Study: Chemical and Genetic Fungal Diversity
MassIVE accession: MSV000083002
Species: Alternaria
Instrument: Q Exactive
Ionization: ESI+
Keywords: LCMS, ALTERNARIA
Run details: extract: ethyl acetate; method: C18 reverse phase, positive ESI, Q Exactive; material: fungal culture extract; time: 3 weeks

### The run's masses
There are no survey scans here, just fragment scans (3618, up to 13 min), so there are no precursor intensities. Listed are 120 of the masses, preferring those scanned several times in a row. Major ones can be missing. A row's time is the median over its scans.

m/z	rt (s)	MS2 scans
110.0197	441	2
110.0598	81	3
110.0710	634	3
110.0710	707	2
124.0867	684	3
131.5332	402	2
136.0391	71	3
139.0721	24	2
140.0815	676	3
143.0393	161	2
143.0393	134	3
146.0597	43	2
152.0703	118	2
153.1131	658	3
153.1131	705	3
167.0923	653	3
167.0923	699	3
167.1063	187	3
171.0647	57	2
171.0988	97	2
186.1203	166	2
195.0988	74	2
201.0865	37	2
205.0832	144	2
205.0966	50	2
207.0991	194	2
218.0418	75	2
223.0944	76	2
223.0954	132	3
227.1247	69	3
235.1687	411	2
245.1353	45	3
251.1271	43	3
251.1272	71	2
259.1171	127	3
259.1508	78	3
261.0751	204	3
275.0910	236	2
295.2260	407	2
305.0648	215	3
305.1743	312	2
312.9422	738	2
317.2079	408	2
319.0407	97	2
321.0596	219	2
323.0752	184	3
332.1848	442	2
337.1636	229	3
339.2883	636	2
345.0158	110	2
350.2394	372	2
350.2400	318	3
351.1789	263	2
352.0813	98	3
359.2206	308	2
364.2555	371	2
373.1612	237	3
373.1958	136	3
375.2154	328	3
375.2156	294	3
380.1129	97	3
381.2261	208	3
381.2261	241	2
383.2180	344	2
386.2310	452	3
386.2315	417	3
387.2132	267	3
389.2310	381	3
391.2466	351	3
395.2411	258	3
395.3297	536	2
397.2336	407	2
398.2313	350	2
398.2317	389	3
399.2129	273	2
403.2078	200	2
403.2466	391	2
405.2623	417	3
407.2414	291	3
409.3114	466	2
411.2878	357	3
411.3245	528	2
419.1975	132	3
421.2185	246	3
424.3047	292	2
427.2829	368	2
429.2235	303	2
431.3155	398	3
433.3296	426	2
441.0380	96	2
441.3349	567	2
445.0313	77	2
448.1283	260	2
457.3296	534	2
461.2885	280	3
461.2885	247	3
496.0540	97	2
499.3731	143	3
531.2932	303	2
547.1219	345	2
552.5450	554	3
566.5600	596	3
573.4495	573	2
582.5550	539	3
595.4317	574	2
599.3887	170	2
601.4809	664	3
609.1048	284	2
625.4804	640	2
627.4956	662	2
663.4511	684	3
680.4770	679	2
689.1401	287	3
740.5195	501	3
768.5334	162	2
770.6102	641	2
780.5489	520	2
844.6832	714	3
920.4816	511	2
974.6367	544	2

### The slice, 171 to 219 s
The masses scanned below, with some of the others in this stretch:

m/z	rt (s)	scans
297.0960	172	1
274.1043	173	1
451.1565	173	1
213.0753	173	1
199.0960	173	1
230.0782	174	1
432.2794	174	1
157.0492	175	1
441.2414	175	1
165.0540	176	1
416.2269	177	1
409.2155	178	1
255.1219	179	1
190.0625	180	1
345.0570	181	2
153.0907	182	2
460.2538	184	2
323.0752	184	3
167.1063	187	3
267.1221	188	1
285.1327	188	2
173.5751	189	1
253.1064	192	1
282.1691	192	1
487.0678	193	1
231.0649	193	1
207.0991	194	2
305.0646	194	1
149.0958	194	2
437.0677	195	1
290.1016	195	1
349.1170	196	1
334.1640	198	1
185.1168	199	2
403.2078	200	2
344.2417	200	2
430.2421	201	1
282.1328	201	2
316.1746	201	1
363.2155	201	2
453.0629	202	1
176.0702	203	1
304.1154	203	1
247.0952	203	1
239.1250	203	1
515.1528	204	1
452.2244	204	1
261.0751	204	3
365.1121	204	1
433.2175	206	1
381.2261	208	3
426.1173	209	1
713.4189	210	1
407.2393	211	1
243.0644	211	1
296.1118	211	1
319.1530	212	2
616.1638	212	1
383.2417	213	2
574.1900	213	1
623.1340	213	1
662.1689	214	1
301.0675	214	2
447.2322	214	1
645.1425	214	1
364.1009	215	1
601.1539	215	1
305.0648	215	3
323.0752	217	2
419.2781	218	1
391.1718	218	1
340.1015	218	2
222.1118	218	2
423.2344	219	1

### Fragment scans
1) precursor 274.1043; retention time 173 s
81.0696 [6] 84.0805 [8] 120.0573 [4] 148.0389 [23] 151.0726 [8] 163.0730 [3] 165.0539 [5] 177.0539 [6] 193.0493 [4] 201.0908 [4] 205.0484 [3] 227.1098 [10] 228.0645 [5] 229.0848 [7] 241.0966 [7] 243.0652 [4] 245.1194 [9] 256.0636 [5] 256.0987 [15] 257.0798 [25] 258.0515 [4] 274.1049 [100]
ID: Tentative composition C13H17NNaO4+. This scan alone may not settle the call.

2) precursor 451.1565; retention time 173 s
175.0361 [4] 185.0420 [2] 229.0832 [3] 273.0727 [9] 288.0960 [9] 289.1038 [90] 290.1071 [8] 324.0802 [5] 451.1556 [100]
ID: Likely formula C20H28O10 ([M+Na]+, ion C20H28NaO10+). Confidence 0.99.
Peaks:
273.0727: C13H14NaO5+
288.0960: C14H17NaO5+•
289.1038: C14H18NaO5+
451.1556: C20H28NaO10+ (precursor)

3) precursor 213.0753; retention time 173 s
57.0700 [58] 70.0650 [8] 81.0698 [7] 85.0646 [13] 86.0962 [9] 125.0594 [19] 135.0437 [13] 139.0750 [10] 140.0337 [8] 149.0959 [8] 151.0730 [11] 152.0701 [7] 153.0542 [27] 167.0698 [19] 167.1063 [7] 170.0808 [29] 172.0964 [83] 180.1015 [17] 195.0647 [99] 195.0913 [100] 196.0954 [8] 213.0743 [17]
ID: Likely formula C10H12O5 ([M+H]+, ion C10H13O5+). Confidence 0.96.
Peaks:
57.0700: C4H9+
81.0698: C6H9+
85.0646: C5H9O+
125.0594: C7H9O2+ loss of C3H4O3
135.0437: C8H7O2+ loss of C2H6O3
139.0750: C8H11O2+ loss of C2H2O3
153.0542: C8H9O3+ loss of C2H4O2
167.0698: C9H11O3+ loss of CH2O2
195.0647: C10H11O4+ loss of H2O
213.0743: C10H13O5+ (precursor)

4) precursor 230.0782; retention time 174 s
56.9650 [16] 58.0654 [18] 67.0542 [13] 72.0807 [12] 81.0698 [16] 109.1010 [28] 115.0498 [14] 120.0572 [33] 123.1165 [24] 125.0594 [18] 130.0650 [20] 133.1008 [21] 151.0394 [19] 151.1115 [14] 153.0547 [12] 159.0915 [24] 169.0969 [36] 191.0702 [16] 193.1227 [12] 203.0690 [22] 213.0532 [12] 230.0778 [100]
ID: Likely formula C11H13NO3 ([M+Na]+, ion C11H13NNaO3+). This ion alone may not settle the call. Confidence 0.83.
Peaks:
58.0654: C3H8N+
67.0542: C5H7+
72.0807: C4H10N+
81.0698: C6H9+
109.1010: C8H13+
120.0572: C8H8O+•
125.0594: C7H9O2+
130.0650: C9H8N+
133.1008: C10H13+ loss of CNNaO3
151.0394: C8H7O3+ loss of C3H6NNa
153.0547: C8H9O3+ loss of C3H4NNa
191.0702: C11H11O3+ loss of H2NNa
230.0778: C11H13NNaO3+ (precursor)

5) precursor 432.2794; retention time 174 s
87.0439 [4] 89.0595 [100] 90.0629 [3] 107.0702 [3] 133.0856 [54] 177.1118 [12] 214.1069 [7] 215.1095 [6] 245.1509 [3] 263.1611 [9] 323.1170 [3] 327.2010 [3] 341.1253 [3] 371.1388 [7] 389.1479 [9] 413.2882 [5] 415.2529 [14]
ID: [M+NH4]+ of C18H38O10, probably Nonaethylene glycol, OCCOCCOCCOCCOCCOCCOCCOCCOCCO. Confidence 0.85.
Ranked candidates for C18H38O10 [M+NH4]+:
Nonaethylene glycol, OCCOCCOCCOCCOCCOCCOCCOCCOCCO (0.85)
something else (0.15)
Peaks:
89.0595: C4H9O2+ (piece *CCOCCO)
133.0856: C6H13O3+ (piece *CCOCCOCCO)
177.1118: C8H17O4+ (piece *CCOCCOCCOCCO)
214.1069: C10H16NO4+
415.2529: C18H39O10+ loss of NH3

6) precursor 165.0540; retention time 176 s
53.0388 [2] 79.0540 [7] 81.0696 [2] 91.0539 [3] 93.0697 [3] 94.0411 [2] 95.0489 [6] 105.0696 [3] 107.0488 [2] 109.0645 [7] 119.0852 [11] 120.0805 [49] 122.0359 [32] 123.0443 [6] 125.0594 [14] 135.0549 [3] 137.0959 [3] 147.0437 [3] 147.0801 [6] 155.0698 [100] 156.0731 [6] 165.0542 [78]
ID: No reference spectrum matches. No confident formula. Small ions: 125.0594 C7H9O2+, 123.0443 C7H7O2+, 109.0645 C7H9O+, 95.0489 C6H7O+, 79.0540 C6H7+.

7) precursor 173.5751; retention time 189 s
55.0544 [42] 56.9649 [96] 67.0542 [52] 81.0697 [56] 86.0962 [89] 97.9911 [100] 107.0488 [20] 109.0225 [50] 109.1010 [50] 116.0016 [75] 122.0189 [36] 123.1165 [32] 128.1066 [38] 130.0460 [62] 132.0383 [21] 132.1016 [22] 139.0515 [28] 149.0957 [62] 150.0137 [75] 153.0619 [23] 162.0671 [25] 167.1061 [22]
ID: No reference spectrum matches. No confident formula.

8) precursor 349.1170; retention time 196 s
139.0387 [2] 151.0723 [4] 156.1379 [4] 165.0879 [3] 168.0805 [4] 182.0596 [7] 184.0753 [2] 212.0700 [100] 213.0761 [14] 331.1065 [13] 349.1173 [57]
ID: Likely formula C20H16N2O4 ([M+H]+, ion C20H17N2O4+). Confidence 0.81.
Peaks:
182.0596: C12H8NO+
212.0700: C13H10NO2+
331.1065: C20H15N2O3+ loss of H2O
349.1173: C20H17N2O4+ (precursor)

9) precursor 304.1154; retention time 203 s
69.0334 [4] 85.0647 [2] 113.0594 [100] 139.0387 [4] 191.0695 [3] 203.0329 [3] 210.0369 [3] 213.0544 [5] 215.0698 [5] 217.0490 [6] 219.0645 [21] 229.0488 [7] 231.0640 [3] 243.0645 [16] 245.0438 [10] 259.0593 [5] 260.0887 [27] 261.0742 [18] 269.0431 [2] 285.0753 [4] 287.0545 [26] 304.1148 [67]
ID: Tentative composition C14H19NNaO5+. Confidence 0.85.
Peaks:
69.0334: C4H5O+
113.0594: C6H9O2+
139.0387: C7H7O3+
213.0544: C13H9O3+
215.0698: C13H11O3+
217.0490: C12H9O4+
219.0645: C12H11O4+
260.0887: C12H15NNaO4+ loss of C2H4O
304.1148: C14H19NNaO5+ (precursor)

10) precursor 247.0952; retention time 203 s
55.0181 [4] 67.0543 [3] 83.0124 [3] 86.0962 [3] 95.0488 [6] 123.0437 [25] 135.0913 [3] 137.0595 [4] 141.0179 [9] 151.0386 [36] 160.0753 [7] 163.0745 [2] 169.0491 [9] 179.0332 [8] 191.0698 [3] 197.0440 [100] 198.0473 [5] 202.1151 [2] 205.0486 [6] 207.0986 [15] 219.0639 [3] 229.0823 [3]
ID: Likely formula C14H14O4 ([M+H]+, ion C14H15O4+). Some main peaks are unassigned, so the spectrum may be mixed.

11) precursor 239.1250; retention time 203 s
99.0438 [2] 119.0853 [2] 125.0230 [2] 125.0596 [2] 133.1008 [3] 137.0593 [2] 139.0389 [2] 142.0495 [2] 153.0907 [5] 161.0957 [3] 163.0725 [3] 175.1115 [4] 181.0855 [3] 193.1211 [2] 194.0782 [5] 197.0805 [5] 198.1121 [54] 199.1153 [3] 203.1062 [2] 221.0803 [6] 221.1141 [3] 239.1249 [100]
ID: Tentative composition C11H20NaO4+. The call may need more than this one scan.

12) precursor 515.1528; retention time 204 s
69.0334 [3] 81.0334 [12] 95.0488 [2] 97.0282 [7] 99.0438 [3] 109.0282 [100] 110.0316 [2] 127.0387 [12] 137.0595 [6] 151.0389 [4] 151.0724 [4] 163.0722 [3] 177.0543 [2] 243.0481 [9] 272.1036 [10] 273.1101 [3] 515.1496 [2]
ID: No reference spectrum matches. No confident formula. Small ions: 137.0595 C8H9O2+, 127.0387 C6H7O3+, 109.0282 C6H5O2+, 97.0282 C5H5O2+, 81.0334 C5H5O+.

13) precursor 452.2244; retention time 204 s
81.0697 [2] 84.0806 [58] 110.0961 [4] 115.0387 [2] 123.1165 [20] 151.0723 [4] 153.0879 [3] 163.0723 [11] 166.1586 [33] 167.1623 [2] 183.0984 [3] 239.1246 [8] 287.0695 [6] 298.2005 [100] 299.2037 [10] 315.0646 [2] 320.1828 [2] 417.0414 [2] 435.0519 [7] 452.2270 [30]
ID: Tentatively COC(=O)CCC(=O)OCCN1C(C)(C)CC(OC(=O)CCC(=O)OC)CC1(C)C (C21H35NO8, [M+Na]+). Confidence 0.51.
Ranked candidates for C21H35NO8 [M+Na]+:
COC(=O)CCC(=O)OCCN1C(C)(C)CC(OC(=O)CCC(=O)OC)CC1(C)C (0.51)
something else (0.49)
Peaks:
84.0806: C5H10N+
110.0961: C7H12N+
123.1165: C9H15+
163.0723: C8H12NaO2+
166.1586: C11H20N+
239.1246: C11H20NaO4+
298.2005: C16H28NO4+
452.2270: C21H35NNaO8+ (precursor)

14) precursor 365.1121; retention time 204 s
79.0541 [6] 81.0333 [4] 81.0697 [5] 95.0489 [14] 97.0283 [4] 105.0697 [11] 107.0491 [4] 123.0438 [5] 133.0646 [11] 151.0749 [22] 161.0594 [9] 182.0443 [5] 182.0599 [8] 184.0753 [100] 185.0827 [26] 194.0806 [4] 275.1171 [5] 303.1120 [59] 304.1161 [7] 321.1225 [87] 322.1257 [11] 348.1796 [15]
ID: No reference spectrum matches. Ranked ion formulas (unconfirmed): C20H17N2O5+ 0.72. If right, neutral C20H16N2O5, [M+H]+. If C20H17N2O5+: fragments: 321.1225 C19H17N2O3+, 303.1120 C19H15N2O2+, 275.1171 C18H15N2O+, 184.0753 C12H10NO+, 182.0599 C12H8NO+, 182.0443 C8H8NO4+, 161.0594 C10H9O2+, 151.0749 C9H11O2+, 133.0646 C9H9O+, 123.0438 C7H7O2+, 107.0491 C7H7O+, 105.0697 C8H9+, 97.0283 C5H5O2+, 95.0489 C6H7O+, 81.0697 C6H9+, 79.0541 C6H7+. Losses from the precursor: CO2 to 321.1225.

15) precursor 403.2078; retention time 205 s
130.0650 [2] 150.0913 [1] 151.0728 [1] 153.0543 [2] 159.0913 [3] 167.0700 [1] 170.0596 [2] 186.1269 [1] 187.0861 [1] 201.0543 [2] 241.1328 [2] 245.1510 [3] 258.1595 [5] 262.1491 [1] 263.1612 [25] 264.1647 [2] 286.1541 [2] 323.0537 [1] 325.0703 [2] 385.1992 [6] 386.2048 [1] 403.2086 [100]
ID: Likely formula C21H32O6 ([M+Na]+, ion C21H32NaO6+). Confidence 0.82.
Peaks:
151.0728: C7H12NaO2+
153.0543: C8H9O3+
167.0700: C9H11O3+
201.0543: C12H9O3+
245.1510: C14H22NaO2+
263.1612: C14H24NaO3+
403.2086: C21H32NaO6+ (precursor)

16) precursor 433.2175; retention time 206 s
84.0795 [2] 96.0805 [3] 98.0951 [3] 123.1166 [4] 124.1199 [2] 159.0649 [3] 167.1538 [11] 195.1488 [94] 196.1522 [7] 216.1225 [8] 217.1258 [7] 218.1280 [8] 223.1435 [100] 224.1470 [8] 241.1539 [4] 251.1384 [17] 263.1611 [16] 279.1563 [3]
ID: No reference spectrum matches. Ranked ion formulas (unconfirmed): C20H37N2O4S2+ 0.29. Small ions: 167.1538 C10H19N2+.

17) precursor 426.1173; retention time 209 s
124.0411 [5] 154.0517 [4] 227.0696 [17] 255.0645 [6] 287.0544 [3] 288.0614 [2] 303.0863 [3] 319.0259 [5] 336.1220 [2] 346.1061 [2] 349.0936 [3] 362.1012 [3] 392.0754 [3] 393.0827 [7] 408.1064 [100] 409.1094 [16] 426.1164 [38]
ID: Tentative composition C22H20NO8+. Confidence 0.77.
Peaks:
227.0696: C14H11O3+
255.0645: C15H11O4+
408.1064: C22H18NO7+ loss of H2O
426.1164: C22H20NO8+ (precursor)

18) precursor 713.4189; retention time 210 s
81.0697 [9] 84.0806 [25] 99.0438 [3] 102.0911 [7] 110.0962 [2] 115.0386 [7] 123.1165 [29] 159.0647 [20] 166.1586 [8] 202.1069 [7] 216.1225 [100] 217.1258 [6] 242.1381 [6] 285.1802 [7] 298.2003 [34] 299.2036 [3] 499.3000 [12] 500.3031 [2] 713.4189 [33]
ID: Tentative composition C36H61N2O12+. Confidence 0.67.
Peaks:
81.0697: C6H9+
84.0806: C5H10N+
102.0911: C5H12NO+
115.0386: C5H7O3+
123.1165: C9H15+
159.0647: C7H11O4+
166.1586: C11H20N+
202.1069: C9H16NO4+
216.1225: C10H18NO4+
242.1381: C12H20NO4+
285.1802: C14H25N2O4+
298.2003: C16H28NO4+
499.3000: C25H43N2O8+
713.4189: C36H61N2O12+ (precursor)

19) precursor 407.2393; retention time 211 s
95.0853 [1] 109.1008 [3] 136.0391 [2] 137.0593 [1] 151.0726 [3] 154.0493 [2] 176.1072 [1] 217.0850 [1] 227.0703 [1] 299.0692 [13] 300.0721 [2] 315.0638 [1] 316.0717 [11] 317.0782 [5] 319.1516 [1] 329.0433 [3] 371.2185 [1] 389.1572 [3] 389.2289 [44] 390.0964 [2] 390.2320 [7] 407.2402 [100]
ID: Likely formula C21H36O6 ([M+Na]+, ion C21H36NaO6+). Confidence 0.71.
Peaks:
109.1008: C8H13+
151.0726: C7H12NaO2+
389.2289: C21H34NaO5+ loss of H2O
407.2402: C21H36NaO6+ (precursor)

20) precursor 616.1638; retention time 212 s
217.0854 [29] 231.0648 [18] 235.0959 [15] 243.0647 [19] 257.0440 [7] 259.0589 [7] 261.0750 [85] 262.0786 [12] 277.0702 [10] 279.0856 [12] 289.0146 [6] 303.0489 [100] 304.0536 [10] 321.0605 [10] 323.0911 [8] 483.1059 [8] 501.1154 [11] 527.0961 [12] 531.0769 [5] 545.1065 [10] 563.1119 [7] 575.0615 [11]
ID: Likely formula C29H26O14 ([M+NH4]+, ion C29H30NO14+). This scan alone may not settle the call. Confidence 0.79.
Peaks:
217.0854: C13H13O3+
231.0648: C13H11O4+
235.0959: C13H15O4+
243.0647: C14H11O4+
257.0440: C14H9O5+
259.0589: C14H11O5+
261.0750: C14H13O5+
277.0702: C14H13O6+
279.0856: C14H15O6+
303.0489: C15H11O7+
321.0605: C15H13O8+
323.0911: C19H15O5+
483.1059: C28H19O8+
501.1154: C28H21O9+
527.0961: C29H19O10+
531.0769: C24H19O14+ loss of C5H11N
545.1065: C29H21O11+

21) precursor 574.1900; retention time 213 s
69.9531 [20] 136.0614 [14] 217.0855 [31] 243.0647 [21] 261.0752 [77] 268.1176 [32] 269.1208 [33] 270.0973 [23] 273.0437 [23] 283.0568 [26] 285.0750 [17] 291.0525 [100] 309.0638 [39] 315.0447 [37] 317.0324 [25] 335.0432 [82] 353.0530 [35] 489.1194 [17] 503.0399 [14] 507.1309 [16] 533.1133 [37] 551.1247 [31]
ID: Tentative composition C28H32NO12+.

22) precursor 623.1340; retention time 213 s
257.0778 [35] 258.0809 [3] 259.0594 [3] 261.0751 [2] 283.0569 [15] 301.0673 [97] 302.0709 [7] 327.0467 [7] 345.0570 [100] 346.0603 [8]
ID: Tentative composition C29H28NaO14+. This ion alone may not settle the call. Confidence 0.77.
Peaks:
257.0778: C13H14NaO4+
283.0569: C14H12NaO5+
301.0673: C14H14NaO6+
327.0467: C15H12NaO7+
345.0570: C15H14NaO8+

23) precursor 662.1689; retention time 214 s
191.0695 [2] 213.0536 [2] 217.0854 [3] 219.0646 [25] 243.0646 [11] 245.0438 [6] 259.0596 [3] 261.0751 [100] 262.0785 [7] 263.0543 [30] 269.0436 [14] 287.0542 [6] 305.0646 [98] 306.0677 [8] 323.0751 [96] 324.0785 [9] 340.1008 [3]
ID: Tentative composition C30H32NO16+. This ion alone may not settle the call. Confidence 0.65.
Peaks:
219.0646: C12H11O4+
243.0646: C14H11O4+
245.0438: C13H9O5+
261.0751: C14H13O5+
263.0543: C13H11O6+
269.0436: C15H9O5+
287.0542: C15H11O6+
305.0646: C15H13O7+
323.0751: C15H15O8+

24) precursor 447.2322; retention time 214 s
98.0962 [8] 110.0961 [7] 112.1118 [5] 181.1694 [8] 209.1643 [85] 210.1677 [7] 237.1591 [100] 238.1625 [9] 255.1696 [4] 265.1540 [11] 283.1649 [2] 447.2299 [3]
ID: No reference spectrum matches. Ranked ion formulas (unconfirmed): C20H35N2O9+ 0.71. If C20H35N2O9+: assigned ions: 265.1540 C14H21N2O3+, 237.1591 C13H21N2O2+, 209.1643 C12H21N2O+, 181.1694 C11H21N2+, 112.1118 C7H14N+, 110.0961 C7H12N+, 98.0962 C6H12N+.

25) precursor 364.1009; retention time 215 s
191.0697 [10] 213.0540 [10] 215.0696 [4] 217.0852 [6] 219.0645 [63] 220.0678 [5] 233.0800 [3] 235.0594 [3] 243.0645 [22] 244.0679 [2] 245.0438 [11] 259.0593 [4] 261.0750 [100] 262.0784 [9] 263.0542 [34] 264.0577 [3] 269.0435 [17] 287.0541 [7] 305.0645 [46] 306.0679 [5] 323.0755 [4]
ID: Tentative composition C17H18NO8+. Confidence 0.77.
Peaks:
191.0697: C11H11O3+
213.0540: C13H9O3+
215.0696: C13H11O3+
217.0852: C13H13O3+
219.0645: C12H11O4+
243.0645: C14H11O4+
245.0438: C13H9O5+
259.0593: C14H11O5+
261.0750: C14H13O5+
263.0542: C13H11O6+
269.0435: C15H9O5+
287.0541: C15H11O6+ loss of C2H7NO2
305.0645: C15H13O7+ loss of C2H5NO

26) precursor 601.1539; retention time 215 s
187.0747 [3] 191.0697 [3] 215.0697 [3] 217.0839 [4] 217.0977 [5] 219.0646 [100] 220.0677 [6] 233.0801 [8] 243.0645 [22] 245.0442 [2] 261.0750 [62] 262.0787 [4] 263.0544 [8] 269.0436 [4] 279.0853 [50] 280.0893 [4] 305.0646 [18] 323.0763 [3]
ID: Tentative composition C29H29O14+. Confidence 0.80.
Peaks:
219.0646: C12H11O4+
233.0801: C13H13O4+
243.0645: C14H11O4+
261.0750: C14H13O5+
263.0544: C13H11O6+
269.0436: C15H9O5+
279.0853: C14H15O6+
305.0646: C15H13O7+

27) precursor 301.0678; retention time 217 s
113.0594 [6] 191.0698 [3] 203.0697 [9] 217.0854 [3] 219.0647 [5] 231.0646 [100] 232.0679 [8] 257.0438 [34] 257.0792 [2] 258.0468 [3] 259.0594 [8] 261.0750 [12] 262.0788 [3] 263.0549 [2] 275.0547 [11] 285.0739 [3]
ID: Likely formula C14H14O6 ([M+Na]+, ion C14H14NaO6+). This scan alone may not settle the call. Confidence 0.86.
Ranked candidates for C14H14O6 [M+Na]+:
Alternarienonic acid, COc1cc(O)c(C(=O)O)c(C2=C(C)CC(O)C2=O)c1 (0.10)
COc1cc(O)c2c(c1)C(C(=O)O)=C(C)CC(O)C2=O (0.03)
something else (0.87)
Peaks:
113.0594: C6H9O2+
203.0697: C12H11O3+ loss of C2H3NaO3
219.0647: C12H11O4+ loss of C2H3NaO2
231.0646: C13H11O4+ loss of CH3NaO2
259.0594: C14H11O5+
261.0750: C14H13O5+ loss of HNaO

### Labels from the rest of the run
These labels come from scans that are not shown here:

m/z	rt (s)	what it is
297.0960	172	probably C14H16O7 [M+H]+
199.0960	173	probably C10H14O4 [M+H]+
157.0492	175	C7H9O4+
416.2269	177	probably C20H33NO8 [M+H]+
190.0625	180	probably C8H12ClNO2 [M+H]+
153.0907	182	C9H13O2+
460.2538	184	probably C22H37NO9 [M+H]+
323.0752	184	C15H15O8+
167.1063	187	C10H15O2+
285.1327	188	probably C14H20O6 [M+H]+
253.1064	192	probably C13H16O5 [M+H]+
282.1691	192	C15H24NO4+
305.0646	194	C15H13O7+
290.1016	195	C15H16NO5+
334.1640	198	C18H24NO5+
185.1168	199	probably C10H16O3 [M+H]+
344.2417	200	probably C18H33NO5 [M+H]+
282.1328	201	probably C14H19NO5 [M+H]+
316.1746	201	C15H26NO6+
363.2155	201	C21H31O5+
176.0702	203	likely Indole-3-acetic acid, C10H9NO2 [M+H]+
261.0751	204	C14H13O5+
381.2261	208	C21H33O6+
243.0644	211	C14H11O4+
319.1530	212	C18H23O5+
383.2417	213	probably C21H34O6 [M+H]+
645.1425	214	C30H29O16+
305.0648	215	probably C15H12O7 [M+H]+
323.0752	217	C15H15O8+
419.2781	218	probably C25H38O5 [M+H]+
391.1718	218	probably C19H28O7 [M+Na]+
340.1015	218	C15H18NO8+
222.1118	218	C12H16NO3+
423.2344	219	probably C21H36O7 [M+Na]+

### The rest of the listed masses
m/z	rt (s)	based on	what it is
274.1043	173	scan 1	tentatively C13H17NNaO4+
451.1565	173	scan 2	probably C20H28O10 [M+Na]+
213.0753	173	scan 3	probably C10H12O5 [M+H]+
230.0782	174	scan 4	probably C11H13NO3 [M+Na]+
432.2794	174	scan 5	likely Nonaethylene glycol, C18H38O10 [M+NH4]+, usually a lab contaminant
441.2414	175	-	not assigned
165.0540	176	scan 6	not assigned
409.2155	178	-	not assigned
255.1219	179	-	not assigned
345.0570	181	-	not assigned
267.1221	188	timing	probably [M+H-H2O]+ of the molecule that gives 285.1327 (C14H20O6)
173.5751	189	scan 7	not assigned
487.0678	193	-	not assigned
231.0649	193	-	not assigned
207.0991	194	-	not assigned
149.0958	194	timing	probably [M+H-2H2O]+ of the molecule that gives 185.1168 (C10H16O3)
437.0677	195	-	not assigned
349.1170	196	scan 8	probably C20H16N2O4 [M+H]+
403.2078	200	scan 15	probably C21H32O6 [M+Na]+
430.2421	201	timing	probably [M+H]+ of the molecule that gives 452.2244 (C21H35NO8), usually a lab contaminant
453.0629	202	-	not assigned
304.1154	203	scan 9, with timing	probably [M+Na]+ of the molecule that gives 282.1328 (C14H19NO5)
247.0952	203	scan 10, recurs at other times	probably C14H14O4 [M+H]+ (the spectrum may be mixed) (perhaps background, or a peak's tail)
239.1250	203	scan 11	tentatively C11H20NaO4+
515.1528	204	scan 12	not assigned
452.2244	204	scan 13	tentatively COC(=O)CCC(=O)OCCN1C(C)(C)CC(OC(=O)CCC(=O)OC)CC1(C)C, C21H35NO8 [M+Na]+, usually a lab contaminant
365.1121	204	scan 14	not assigned
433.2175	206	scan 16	not assigned
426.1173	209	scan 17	tentatively C22H20NO8+
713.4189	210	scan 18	tentatively C36H61N2O12+
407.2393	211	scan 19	probably C21H36O6 [M+Na]+
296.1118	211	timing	probably [M+NH4]+ of the molecule that gives 301.0675 (C14H14O6)
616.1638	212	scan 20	probably C29H26O14 [M+NH4]+
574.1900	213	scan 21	tentatively C28H32NO12+
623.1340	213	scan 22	tentatively C29H28NaO14+
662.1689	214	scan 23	tentatively C30H32NO16+
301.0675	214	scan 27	probably C14H14O6 [M+Na]+
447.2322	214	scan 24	not assigned
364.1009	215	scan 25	tentatively C17H18NO8+
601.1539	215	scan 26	tentatively C29H29O14+

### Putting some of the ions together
- At 188 s, 2 masses probably come from one molecule, C14H20O6: 285.1327 [M+H]+ and 267.1221 [M+H-H2O]+.
- At 199 s, 2 masses probably come from one molecule, C10H16O3: 185.1168 [M+H]+ and 149.0958 [M+H-2H2O]+.
- At 201 s, 2 masses probably come from one molecule, C14H19NO5: 282.1328 [M+H]+ and 304.1154 [M+Na]+.
- At 204 s, 2 masses probably come from one molecule, tentatively COC(=O)CCC(=O)OCCN1C(C)(C)CC(OC(=O)CCC(=O)OC)CC1(C)C (C21H35NO8), usually a lab contaminant: 452.2244 [M+Na]+ and 430.2421 [M+H]+.
- At 214 s, 2 masses probably come from one molecule, C14H14O6: 301.0675 [M+Na]+ and 296.1118 [M+NH4]+.